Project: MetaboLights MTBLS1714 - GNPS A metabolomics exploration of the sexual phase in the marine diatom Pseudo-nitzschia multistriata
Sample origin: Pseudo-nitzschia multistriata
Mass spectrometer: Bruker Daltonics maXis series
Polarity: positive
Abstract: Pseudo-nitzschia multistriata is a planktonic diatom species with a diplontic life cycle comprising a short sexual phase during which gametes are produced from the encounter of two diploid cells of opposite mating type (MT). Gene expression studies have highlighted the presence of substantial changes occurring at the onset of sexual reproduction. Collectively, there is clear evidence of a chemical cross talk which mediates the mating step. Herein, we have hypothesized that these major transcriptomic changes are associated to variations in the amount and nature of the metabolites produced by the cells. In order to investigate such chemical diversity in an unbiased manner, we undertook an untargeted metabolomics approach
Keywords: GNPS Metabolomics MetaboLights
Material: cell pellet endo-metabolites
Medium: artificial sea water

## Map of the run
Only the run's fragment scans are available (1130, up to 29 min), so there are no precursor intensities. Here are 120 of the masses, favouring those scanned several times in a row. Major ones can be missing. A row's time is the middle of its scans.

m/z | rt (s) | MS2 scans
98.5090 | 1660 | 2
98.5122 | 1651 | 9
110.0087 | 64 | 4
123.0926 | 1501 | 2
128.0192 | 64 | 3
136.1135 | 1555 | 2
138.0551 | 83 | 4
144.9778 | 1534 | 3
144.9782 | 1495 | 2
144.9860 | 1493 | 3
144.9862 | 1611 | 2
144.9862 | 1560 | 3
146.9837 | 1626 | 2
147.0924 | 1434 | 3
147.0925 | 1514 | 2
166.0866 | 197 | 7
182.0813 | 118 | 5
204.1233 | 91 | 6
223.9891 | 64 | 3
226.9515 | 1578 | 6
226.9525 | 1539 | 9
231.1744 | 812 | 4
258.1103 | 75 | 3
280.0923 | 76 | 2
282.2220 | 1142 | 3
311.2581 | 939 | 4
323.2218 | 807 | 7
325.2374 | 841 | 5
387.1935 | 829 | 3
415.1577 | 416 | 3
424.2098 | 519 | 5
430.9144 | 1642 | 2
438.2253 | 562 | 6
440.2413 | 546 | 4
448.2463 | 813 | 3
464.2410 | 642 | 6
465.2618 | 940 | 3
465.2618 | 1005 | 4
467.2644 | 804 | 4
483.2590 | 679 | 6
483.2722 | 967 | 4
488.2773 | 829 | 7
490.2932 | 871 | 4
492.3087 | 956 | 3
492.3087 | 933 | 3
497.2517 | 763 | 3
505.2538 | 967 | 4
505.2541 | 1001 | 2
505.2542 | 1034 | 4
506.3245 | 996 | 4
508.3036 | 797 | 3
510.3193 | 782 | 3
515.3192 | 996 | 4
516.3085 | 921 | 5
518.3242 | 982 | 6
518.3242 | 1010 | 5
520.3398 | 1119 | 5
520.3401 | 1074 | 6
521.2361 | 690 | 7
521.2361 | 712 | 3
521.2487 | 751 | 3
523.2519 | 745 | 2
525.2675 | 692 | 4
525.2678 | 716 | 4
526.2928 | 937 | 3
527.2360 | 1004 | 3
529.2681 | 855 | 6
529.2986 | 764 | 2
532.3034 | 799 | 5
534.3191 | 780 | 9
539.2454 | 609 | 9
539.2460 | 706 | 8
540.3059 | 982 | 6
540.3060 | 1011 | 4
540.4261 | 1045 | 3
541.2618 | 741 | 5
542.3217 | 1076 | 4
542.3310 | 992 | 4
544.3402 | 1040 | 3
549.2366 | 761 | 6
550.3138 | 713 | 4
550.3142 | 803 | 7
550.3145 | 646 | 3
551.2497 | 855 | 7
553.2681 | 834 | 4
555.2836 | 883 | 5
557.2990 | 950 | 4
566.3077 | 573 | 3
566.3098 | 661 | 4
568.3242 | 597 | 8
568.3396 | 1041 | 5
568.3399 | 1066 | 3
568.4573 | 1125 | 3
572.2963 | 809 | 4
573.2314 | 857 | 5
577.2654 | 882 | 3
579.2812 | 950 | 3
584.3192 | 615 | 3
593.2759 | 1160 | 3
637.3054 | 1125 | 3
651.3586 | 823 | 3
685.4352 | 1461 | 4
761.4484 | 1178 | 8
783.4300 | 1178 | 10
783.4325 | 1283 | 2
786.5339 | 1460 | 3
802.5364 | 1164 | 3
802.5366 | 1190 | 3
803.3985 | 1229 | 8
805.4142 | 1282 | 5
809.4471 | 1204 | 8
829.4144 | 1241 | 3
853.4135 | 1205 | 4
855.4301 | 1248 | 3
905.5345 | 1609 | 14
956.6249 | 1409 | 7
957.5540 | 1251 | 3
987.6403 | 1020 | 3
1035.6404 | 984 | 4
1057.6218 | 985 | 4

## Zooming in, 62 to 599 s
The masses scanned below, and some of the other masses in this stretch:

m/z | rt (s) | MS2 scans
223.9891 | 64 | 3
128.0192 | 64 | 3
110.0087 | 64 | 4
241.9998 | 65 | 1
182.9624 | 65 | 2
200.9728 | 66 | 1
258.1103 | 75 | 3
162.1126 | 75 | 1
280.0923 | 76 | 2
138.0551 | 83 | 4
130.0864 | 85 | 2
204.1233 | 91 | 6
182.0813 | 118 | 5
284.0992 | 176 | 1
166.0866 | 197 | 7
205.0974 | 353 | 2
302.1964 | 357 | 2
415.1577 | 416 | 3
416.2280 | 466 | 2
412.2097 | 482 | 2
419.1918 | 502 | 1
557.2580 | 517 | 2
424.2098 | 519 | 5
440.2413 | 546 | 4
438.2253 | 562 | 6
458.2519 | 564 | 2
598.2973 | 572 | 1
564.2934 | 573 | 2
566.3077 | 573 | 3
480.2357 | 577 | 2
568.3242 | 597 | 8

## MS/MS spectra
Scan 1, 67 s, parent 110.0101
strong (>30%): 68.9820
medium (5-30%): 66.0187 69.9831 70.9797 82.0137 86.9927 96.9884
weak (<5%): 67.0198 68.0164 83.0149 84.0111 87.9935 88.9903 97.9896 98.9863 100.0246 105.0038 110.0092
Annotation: Likely magnesium adduct ion: MgC3H4NO2+.

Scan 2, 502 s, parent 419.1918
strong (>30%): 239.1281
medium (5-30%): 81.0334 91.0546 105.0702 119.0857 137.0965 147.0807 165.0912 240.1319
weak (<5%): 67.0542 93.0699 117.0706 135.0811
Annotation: Ion formula C19H31O10+; adduct and structure open.
Fragment ions: m/z 239.1281 C13H19O4+ | m/z 165.0912 C10H13O2+ | m/z 147.0807 C10H11O+ | m/z 137.0965 C9H13O+ | m/z 135.0811 C9H11O+ | m/z 119.0857 C9H11+ | m/z 117.0706 C9H9+ | m/z 105.0702 C8H9+ | m/z 93.0699 C7H9+ | m/z 91.0546 C7H7+ | m/z 81.0334 C5H5O+ | m/z 67.0542 C5H7+

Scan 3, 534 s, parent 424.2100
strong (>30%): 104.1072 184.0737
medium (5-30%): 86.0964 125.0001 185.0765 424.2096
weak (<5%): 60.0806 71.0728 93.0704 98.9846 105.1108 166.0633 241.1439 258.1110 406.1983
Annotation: Ion C18H35NO8P+, likely [M+H]+ of C18H34NO8P; structure open. Likely class: Glycerophospholipids.
Fragment ions: m/z 424.2096 precursor | m/z 406.1983 C18H33NO7P+ (H2O lost) | m/z 184.0737 C5H15NO4P+ | m/z 125.0001 C2H6O4P+ | m/z 104.1072 C5H14NO+ | m/z 86.0964 C5H12N+

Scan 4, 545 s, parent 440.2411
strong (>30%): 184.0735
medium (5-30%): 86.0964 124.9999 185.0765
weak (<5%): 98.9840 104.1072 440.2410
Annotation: [M+H]+ of PC 11:0, C19H38NO8P.
Fragment ions: m/z 440.2410 precursor | m/z 184.0735 C5H15NO4P+ | m/z 124.9999 C2H6O4P+ | m/z 86.0964 C5H12N+

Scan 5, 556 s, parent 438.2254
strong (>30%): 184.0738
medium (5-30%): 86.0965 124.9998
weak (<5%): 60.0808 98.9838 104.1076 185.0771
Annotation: Ion C19H37NO8P+, likely [M+H]+ of C19H36NO8P; structure open.
Fragment ions: m/z 184.0738 C5H15NO4P+ | m/z 124.9998 C2H6O4P+ | m/z 86.0965 C5H12N+

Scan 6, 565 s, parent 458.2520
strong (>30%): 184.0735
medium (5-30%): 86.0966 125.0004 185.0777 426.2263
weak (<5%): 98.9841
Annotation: Ion formula probably C19H41NO9P+.
Fragment ions: m/z 426.2263 C18H37NO8P+ (CH4O lost) | m/z 184.0735 C5H15NO4P+ | m/z 125.0004 C2H6O4P+ | m/z 86.0966 C5H12N+

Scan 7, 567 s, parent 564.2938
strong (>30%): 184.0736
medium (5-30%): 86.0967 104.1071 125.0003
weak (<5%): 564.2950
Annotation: Ion formula probably C26H47NO10P+.
Fragment ions: m/z 564.2950 precursor | m/z 184.0736 C5H15NO4P+ | m/z 125.0003 C2H6O4P+ | m/z 104.1071 C5H14NO+ | m/z 86.0967 C5H12N+

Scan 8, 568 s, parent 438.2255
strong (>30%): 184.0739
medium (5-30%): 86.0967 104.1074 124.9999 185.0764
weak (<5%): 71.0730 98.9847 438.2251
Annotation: Ion C19H37NO8P+, likely [M+H]+ of C19H36NO8P; structure open. Likely class: Glycerophospholipids.
Fragment ions: m/z 438.2251 precursor | m/z 184.0739 C5H15NO4P+ | m/z 124.9999 C2H6O4P+ | m/z 104.1074 C5H14NO+ | m/z 86.0967 C5H12N+

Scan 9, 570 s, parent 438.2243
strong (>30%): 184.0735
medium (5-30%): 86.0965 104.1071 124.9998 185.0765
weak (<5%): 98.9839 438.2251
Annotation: Ion C19H37NO8P+, likely [M+H]+ of C19H36NO8P; structure open. Likely class: Glycerophospholipids.
Fragment ions: m/z 438.2251 precursor | m/z 184.0735 C5H15NO4P+ | m/z 124.9998 C2H6O4P+ | m/z 104.1071 C5H14NO+ | m/z 98.9839 H4O4P+ | m/z 86.0965 C5H12N+

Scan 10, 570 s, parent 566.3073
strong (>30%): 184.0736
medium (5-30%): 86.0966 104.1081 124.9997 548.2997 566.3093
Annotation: Low-mass fragments fit 86.0966 C5H12N+. Ranked ion formulas (unconfirmed): C31H45NNaO7+ 0.38. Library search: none.

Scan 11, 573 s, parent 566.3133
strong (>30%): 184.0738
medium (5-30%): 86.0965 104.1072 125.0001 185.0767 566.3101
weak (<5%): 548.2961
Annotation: Low-mass fragments fit 104.1072 C5H14NO+, 86.0965 C5H12N+. No formula scored well. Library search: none.

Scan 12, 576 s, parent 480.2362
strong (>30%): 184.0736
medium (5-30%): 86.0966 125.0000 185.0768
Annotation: Ion formula probably C21H39NO9P+.
Fragment ions: m/z 184.0736 C5H15NO4P+ | m/z 125.0000 C2H6O4P+ | m/z 86.0966 C5H12N+

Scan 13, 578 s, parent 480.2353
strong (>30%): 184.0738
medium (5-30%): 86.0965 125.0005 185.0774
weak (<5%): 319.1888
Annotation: Ion C21H39NO9P+, likely [M+H]+ of C21H38NO9P; structure open.
Fragment ions: m/z 184.0738 C5H15NO4P+ | m/z 125.0005 C2H6O4P+ | m/z 86.0965 C5H12N+

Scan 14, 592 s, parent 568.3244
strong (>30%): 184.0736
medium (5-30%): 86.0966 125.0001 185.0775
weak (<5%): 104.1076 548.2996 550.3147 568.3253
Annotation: A weak lead: PC 18:1;O2, C26H50NO10P, [M+H]+.
Fragment ions: m/z 568.3253 precursor | m/z 184.0736 C5H15NO4P+ | m/z 125.0001 C2H6O4P+ | m/z 104.1076 C5H14NO+ | m/z 86.0966 C5H12N+

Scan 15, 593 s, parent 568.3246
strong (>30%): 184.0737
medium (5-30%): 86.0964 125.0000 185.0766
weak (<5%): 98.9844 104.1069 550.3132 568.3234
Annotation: A weak lead: PC 18:1;O2, C26H50NO10P, [M+H]+.
Fragment ions: m/z 568.3234 precursor | m/z 184.0737 C5H15NO4P+ | m/z 125.0000 C2H6O4P+ | m/z 86.0964 C5H12N+

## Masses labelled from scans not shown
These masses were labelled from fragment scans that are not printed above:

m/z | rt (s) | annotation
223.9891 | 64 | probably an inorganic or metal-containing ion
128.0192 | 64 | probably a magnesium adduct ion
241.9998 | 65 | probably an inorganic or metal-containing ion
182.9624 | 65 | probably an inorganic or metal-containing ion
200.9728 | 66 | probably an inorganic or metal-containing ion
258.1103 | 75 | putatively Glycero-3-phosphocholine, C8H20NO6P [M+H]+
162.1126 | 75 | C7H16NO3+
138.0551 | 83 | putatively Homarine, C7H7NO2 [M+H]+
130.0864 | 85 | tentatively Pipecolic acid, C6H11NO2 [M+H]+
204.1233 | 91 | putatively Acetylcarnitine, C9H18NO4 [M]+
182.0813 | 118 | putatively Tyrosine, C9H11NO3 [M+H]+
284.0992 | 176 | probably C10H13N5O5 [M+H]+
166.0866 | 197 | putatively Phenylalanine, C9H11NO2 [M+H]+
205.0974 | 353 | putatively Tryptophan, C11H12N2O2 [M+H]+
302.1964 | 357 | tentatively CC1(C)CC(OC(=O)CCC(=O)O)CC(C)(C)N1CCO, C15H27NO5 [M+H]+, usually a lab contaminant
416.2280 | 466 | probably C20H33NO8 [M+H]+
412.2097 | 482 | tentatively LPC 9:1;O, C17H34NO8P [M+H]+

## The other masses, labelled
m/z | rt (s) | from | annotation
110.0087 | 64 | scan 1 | probably a magnesium adduct ion
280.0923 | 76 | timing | probably [M+Na]+ of the molecule that gives 258.1103 (putatively Glycero-3-phosphocholine)
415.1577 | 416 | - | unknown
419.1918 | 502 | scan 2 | C19H31O10+
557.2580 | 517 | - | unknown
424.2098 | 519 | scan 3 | probably C18H34NO8P [M+H]+
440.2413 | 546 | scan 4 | PC 11:0, C19H38NO8P [M+H]+
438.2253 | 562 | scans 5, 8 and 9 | probably C19H36NO8P [M+H]+
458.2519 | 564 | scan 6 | tentatively C19H41NO9P+
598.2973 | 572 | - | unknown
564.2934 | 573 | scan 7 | tentatively C26H47NO10P+
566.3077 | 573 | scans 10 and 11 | unknown
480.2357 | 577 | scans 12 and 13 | probably C21H38NO9P [M+H]+
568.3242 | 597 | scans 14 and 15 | tentatively PC 18:1;O2, C26H50NO10P [M+H]+

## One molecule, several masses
- At 75 s, 2 masses probably come from one molecule, putatively Glycero-3-phosphocholine (C8H20NO6P): 258.1103 [M+H]+ and 280.0923 [M+Na]+.